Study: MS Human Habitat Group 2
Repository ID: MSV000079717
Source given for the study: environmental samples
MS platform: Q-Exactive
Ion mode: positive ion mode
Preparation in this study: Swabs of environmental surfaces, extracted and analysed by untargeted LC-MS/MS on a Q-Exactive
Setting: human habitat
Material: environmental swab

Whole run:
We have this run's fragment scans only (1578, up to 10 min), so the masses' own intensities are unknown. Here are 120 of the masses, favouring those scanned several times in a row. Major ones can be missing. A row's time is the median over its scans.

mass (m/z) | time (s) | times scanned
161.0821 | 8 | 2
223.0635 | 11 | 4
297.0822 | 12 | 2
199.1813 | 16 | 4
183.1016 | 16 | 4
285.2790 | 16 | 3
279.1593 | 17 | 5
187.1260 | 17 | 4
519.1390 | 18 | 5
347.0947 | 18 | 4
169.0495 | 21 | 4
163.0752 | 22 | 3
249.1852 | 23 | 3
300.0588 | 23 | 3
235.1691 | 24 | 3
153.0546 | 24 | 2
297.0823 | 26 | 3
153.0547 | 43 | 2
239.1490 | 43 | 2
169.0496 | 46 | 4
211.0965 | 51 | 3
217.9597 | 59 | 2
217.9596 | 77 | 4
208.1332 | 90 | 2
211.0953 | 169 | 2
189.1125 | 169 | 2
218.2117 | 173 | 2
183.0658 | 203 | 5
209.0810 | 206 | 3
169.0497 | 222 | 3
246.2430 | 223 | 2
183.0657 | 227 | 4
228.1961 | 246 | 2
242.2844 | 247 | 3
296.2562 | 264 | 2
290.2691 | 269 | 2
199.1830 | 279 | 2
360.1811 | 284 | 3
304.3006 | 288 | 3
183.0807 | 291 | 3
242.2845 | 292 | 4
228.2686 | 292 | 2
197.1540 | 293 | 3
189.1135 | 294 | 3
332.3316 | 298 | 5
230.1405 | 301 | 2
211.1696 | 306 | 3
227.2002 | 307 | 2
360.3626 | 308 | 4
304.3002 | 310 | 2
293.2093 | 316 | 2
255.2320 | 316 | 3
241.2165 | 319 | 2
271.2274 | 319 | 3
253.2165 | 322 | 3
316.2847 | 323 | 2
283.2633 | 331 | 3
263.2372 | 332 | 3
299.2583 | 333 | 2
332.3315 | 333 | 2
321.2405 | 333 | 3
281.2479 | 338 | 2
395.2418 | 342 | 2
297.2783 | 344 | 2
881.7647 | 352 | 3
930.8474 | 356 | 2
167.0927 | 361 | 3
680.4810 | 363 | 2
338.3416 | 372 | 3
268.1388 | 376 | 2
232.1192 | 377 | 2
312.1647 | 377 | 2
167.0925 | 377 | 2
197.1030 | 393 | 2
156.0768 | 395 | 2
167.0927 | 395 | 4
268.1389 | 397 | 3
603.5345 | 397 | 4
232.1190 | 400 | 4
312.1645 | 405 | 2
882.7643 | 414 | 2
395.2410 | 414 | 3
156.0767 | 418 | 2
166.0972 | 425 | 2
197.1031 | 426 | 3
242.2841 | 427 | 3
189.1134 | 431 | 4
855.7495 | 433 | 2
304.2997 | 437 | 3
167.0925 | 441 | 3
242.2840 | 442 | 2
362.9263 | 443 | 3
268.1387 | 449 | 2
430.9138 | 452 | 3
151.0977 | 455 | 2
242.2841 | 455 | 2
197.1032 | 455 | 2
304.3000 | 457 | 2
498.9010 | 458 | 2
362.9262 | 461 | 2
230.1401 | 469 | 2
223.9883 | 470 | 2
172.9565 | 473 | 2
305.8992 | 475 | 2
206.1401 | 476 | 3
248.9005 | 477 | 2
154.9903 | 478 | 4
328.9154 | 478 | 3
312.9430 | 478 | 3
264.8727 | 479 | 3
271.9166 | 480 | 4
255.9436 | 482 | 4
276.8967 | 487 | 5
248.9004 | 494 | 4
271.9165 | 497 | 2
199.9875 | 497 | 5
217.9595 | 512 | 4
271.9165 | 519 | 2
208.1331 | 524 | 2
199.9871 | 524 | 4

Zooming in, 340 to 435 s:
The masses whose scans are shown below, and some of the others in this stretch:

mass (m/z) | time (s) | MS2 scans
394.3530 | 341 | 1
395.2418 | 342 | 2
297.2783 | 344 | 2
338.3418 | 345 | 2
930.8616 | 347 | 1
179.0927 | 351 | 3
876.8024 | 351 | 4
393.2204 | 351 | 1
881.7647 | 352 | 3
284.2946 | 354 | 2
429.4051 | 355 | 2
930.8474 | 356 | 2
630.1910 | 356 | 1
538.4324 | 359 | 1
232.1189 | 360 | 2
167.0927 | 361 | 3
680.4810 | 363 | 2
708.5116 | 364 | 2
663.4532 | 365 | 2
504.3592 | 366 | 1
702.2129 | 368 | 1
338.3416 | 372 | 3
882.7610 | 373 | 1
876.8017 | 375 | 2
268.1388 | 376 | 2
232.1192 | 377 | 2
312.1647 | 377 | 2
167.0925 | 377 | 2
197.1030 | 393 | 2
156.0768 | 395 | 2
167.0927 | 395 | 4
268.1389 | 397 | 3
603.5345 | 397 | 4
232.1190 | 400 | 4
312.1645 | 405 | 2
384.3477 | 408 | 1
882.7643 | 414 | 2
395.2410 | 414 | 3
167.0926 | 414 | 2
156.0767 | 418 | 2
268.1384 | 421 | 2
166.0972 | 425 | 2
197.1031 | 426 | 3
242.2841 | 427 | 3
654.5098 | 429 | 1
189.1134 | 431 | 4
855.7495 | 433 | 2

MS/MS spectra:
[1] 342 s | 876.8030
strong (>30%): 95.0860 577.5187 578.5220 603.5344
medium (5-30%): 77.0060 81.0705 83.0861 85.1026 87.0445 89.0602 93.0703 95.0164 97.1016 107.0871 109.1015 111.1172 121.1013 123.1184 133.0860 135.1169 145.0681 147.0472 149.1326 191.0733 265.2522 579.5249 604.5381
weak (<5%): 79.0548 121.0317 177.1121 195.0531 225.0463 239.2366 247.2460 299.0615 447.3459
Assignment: Lipid: TG 52:2 (C55H102O6, [M+NH4]+).
Fragment ions:
- m/z 79.0548 C6H7+
- m/z 81.0705 C6H9+
- m/z 83.0861 C6H11+
- m/z 87.0445 C4H7O2+
- m/z 93.0703 C7H9+
- m/z 95.0860 C7H11+
- m/z 97.1016 C7H13+
- m/z 109.1015 C8H13+
- m/z 111.1172 C8H15+
- m/z 121.1013 C9H13+
- m/z 135.1169 C10H15+
- m/z 149.1326 C11H17+
- m/z 265.2522 C18H33O+
- m/z 577.5187 C37H69O4+
- m/z 603.5344 C39H71O4+

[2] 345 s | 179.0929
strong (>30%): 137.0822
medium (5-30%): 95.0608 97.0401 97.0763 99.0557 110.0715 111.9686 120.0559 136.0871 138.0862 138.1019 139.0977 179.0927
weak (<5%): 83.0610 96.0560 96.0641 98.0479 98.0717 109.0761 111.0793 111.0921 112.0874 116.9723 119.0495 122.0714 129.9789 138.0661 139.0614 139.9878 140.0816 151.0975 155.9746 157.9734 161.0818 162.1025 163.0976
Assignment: C8H11N4O+; most likely C8H10N4O as [M+H]+. No structure assigned.
Fragment ions:
- m/z 95.0608 C5H7N2+ loss of C3H4N2O
- m/z 96.0560 C4H6N3+ loss of C4H5NO
- m/z 97.0401 C4H5N2O+ loss of C4H6N2
- m/z 97.0763 C5H9N2+ loss of C3H2N2O
- m/z 99.0557 C4H7N2O+ loss of C4H4N2
- m/z 110.0715 C5H8N3+ loss of C3H3NO
- m/z 120.0559 C6H6N3+ loss of C2H5NO
- m/z 136.0871 C7H10N3+ loss of HNCO
- m/z 137.0822 C6H9N4+ loss of C2H2O
- m/z 179.0927 C8H11N4O+ precursor

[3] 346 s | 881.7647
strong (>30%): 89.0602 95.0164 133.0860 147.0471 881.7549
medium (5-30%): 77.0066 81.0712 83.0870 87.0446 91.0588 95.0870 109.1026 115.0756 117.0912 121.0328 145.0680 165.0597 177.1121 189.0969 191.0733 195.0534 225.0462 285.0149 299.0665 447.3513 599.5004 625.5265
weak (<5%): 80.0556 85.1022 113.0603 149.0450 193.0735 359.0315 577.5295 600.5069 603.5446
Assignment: Low-mass fragments fit 89.0602 C4H9O2+, 87.0446 C4H7O2+. Possible markers: 89.0602 (polyethylene glycol unit).

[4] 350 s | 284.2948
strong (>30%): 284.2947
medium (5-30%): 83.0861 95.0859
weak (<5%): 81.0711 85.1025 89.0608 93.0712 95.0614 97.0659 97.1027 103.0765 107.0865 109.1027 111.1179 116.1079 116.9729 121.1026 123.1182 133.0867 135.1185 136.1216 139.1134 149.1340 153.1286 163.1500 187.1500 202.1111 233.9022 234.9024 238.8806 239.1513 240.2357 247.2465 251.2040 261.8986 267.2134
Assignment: The ion is C18H38NO+.

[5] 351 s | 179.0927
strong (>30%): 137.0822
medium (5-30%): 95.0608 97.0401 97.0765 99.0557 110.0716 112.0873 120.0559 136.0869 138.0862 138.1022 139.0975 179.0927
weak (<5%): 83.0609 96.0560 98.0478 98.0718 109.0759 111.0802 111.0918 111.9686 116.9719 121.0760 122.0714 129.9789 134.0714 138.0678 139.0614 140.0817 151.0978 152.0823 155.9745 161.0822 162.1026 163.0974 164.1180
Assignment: C8H11N4O+; most likely C8H10N4O as [M+H]+. No structure assigned.
Fragment ions:
- m/z 95.0608 C5H7N2+ loss of C3H4N2O
- m/z 96.0560 C4H6N3+ loss of C4H5NO
- m/z 97.0401 C4H5N2O+ loss of C4H6N2
- m/z 97.0765 C5H9N2+ loss of C3H2N2O
- m/z 99.0557 C4H7N2O+ loss of C4H4N2
- m/z 110.0716 C5H8N3+ loss of C3H3NO
- m/z 112.0873 C5H10N3+ loss of C3HNO
- m/z 120.0559 C6H6N3+ loss of C2H5NO
- m/z 122.0714 C6H8N3+ loss of C2H3NO
- m/z 136.0869 C7H10N3+ loss of HNCO
- m/z 137.0822 C6H9N4+ loss of C2H2O
- m/z 139.0614 C5H7N4O+ loss of C3H4
- m/z 179.0927 C8H11N4O+ precursor

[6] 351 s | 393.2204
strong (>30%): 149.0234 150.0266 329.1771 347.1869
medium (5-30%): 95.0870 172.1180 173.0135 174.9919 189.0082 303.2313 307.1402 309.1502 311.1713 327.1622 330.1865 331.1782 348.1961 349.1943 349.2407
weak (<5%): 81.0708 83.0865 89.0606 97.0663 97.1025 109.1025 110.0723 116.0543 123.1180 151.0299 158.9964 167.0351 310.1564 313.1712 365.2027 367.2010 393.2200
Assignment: Likely calcium adduct ion: CaC15H37N4O3S+.

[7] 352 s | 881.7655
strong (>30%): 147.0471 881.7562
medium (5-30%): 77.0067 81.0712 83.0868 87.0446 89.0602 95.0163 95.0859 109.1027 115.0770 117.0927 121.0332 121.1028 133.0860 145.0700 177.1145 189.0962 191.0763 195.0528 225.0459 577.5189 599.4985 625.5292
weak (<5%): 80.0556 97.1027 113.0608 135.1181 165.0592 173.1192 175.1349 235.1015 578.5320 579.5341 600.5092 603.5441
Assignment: Low-mass fragments fit 113.0608 C6H9O2+, 95.0859 C7H11+, 89.0602 C4H9O2+, 87.0446 C4H7O2+. Possible markers: 89.0602 (polyethylene glycol unit).

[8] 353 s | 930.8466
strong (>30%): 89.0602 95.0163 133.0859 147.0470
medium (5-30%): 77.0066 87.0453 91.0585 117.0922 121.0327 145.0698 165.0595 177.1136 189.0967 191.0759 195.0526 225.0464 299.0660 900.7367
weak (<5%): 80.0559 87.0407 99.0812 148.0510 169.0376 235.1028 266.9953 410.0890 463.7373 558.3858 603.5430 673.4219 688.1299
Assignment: Tentative composition C59H112NO6+. Some main peaks are unassigned, so the spectrum may be mixed.

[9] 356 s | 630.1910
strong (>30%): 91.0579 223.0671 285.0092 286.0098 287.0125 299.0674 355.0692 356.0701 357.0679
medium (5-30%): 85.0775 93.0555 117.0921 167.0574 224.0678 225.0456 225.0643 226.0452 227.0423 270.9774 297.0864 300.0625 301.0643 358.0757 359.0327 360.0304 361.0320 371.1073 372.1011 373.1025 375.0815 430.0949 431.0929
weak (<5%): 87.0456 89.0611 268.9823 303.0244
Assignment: Low-mass fragments fit 117.0921 C6H13O2+, 93.0555 C3H9O3+.

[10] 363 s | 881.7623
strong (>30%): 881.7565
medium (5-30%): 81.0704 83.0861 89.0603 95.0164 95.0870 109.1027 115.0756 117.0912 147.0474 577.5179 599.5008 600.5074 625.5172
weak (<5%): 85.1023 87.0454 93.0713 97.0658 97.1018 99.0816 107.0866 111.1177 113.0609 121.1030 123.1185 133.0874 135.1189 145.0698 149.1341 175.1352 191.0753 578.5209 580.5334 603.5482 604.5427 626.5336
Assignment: Tentative composition C55H102NaO6+.
Fragment ions:
- m/z 81.0704 C6H9+
- m/z 83.0861 C6H11+
- m/z 85.1023 C6H13+
- m/z 97.0658 C6H9O+
- m/z 97.1018 C7H13+
- m/z 99.0816 C6H11O+
- m/z 107.0866 C8H11+
- m/z 111.1177 C8H15+
- m/z 113.0609 C6H9O2+
- m/z 115.0756 C6H11O2+
- m/z 117.0912 C6H13O2+
- m/z 577.5179 C35H70NaO4+
- m/z 599.5008 C37H68NaO4+
- m/z 603.5482 C41H72NaO+
- m/z 625.5172 C39H70NaO4+
- m/z 881.7565 C55H102NaO6+ precursor

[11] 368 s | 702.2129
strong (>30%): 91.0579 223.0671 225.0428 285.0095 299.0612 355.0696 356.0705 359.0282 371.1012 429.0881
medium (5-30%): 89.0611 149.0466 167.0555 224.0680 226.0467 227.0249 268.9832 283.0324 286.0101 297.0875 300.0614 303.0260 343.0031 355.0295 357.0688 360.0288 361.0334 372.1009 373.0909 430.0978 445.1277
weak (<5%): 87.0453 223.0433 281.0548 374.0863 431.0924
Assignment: Reads as siloxane background ion.

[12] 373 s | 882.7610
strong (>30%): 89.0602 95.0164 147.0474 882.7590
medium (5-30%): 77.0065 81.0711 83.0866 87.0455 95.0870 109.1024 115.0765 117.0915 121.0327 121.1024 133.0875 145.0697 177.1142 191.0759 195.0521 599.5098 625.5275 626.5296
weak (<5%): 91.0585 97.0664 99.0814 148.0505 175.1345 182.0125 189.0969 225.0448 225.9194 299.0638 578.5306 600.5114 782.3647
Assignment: Tentative composition C55H102NaO6+. What was isolated is the M+1 isotope of that ion.

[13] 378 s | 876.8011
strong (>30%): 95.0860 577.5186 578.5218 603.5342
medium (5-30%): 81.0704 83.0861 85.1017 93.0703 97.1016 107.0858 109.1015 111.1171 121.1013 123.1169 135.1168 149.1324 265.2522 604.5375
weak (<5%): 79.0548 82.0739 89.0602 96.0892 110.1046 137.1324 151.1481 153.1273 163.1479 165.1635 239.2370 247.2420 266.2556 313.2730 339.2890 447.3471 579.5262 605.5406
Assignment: Lipid: TG 52:2 (C55H102O6, [M+NH4]+).
Fragment ions:
- m/z 79.0548 C6H7+
- m/z 81.0704 C6H9+
- m/z 83.0861 C6H11+
- m/z 85.1017 C6H13+
- m/z 93.0703 C7H9+
- m/z 95.0860 C7H11+
- m/z 97.1016 C7H13+
- m/z 107.0858 C8H11+
- m/z 109.1015 C8H13+
- m/z 111.1171 C8H15+
- m/z 121.1013 C9H13+
- m/z 123.1169 C9H15+
- m/z 135.1168 C10H15+
- m/z 149.1324 C11H17+
- m/z 239.2370 C16H31O+
- m/z 247.2420 C18H31+
- m/z 265.2522 C18H33O+
- m/z 577.5186 C37H69O4+
- m/z 603.5342 C39H71O4+

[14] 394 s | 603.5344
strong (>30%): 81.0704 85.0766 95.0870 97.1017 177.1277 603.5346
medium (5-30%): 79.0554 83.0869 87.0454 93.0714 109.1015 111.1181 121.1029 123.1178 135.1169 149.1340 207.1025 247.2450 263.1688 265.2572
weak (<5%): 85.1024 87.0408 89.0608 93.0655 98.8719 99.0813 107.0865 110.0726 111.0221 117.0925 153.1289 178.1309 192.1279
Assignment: Tentative composition C39H71O4+. This spectrum alone may not be enough to confirm it.

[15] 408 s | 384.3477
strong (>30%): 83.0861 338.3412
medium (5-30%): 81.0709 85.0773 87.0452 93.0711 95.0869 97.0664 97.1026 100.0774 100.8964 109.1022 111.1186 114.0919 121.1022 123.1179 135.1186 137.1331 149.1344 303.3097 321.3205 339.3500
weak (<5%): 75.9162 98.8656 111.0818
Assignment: C23H46NO3+; most likely C23H45NO3 as [M+H]+. No structure assigned. This scan alone may not settle the call.
Fragment ions:
- m/z 81.0709 C6H9+
- m/z 83.0861 C6H11+
- m/z 87.0452 C4H7O2+
- m/z 93.0711 C7H9+
- m/z 109.1022 C8H13+
- m/z 111.0818 C7H11O+
- m/z 114.0919 C6H12NO+
- m/z 121.1022 C9H13+
- m/z 123.1179 C9H15+
- m/z 137.1331 C10H17+
- m/z 338.3412 C22H44NO+ loss of CH2O2

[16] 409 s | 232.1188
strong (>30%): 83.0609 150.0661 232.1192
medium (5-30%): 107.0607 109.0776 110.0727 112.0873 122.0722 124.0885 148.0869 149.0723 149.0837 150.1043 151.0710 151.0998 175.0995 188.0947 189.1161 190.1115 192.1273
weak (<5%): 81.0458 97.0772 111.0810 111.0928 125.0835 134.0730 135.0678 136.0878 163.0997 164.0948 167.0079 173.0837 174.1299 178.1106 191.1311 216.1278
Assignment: Tentative composition C11H14N5O+. This spectrum alone may not be enough to confirm it.
Fragment ions:
- m/z 83.0609 C4H7N2+
- m/z 107.0607 C6H7N2+
- m/z 112.0873 C5H10N3+
- m/z 122.0722 C6H8N3+
- m/z 148.0869 C8H10N3+ loss of C3H4N2O
- m/z 149.0723 C8H9N2O+ loss of C3H5N3
- m/z 150.0661 C7H8N3O+ loss of C4H6N2
- m/z 232.1192 C11H14N5O+ precursor

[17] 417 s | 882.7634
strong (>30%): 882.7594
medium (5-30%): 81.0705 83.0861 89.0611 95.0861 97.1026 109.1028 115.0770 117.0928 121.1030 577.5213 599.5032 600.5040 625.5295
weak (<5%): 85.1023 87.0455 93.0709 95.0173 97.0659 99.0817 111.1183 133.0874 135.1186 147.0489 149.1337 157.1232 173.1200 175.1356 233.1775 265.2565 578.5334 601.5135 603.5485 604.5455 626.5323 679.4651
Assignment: Tentative composition C55H102NaO6+. What was isolated is the M+1 isotope of that ion.

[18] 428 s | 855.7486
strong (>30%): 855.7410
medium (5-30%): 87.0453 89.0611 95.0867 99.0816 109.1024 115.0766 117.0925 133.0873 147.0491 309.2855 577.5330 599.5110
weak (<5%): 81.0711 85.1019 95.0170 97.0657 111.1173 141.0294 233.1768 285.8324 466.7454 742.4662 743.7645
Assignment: Low-mass fragments fit 141.0294 C5H5N2O3+, 111.1173 C8H15+, 97.0657 C6H9O+, 85.1019 C6H13+.

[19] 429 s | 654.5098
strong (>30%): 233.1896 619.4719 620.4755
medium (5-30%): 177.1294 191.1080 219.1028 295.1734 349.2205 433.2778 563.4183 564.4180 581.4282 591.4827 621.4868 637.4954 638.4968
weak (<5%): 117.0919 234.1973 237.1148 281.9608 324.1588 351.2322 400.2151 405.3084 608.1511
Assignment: Tentative composition C39H69NNaO5+. Another ion of the same compound would help confirm this.

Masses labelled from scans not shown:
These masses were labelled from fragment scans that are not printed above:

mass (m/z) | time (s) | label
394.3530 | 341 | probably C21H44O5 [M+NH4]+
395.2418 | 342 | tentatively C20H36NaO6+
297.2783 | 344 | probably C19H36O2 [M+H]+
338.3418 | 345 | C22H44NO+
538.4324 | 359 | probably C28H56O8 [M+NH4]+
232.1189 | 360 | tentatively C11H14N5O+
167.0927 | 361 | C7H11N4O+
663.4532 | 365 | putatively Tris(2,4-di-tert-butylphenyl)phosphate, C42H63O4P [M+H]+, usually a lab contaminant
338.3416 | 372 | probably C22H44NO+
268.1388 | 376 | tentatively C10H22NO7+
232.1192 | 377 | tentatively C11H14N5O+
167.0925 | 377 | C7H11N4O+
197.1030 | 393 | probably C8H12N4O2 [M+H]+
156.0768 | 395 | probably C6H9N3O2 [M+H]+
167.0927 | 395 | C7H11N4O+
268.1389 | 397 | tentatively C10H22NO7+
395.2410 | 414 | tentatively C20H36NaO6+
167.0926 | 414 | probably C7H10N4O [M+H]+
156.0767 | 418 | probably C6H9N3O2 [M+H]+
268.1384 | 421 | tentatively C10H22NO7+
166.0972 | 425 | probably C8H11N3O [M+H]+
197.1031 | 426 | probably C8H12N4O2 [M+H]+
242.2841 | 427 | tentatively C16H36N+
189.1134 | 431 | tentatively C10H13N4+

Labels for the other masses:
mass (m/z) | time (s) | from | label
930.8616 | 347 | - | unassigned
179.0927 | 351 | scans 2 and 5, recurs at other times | probably C8H10N4O [M+H]+ (perhaps background, or a peak's tail)
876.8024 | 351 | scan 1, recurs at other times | TG 52:2, C55H102O6 [M+NH4]+ (perhaps background, or a peak's tail)
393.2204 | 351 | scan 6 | probably a calcium adduct ion
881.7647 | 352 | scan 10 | tentatively C55H102NaO6+
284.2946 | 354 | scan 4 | probably C18H38NO+
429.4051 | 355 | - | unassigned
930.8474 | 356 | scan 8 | tentatively C59H112NO6+ (the spectrum may be mixed)
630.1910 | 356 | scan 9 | unassigned
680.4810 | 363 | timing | probably [M+NH4]+ of the molecule that gives 663.4532 (putatively Tris(2,4-di-tert-butylphenyl)phosphate), usually a lab contaminant
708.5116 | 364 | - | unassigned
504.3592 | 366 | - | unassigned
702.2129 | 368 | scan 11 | probably a siloxane background ion
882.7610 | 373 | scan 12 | perhaps an isotope peak of C55H102NaO6+
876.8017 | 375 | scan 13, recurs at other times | TG 52:2, C55H102O6 [M+NH4]+ (perhaps background, or a peak's tail)
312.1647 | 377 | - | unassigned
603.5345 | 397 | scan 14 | tentatively C39H71O4+
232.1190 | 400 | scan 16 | tentatively C11H14N5O+
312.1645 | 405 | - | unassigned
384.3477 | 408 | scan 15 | probably C23H45NO3 [M+H]+
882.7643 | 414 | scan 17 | perhaps an isotope peak of C55H102NaO6+
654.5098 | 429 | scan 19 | tentatively C39H69NNaO5+
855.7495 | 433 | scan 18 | unassigned

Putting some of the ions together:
- At 365 s, 2 masses probably come from one molecule, putatively Tris(2,4-di-tert-butylphenyl)phosphate (C42H63O4P), usually a lab contaminant: 663.4532 [M+H]+ and 680.4810 [M+NH4]+.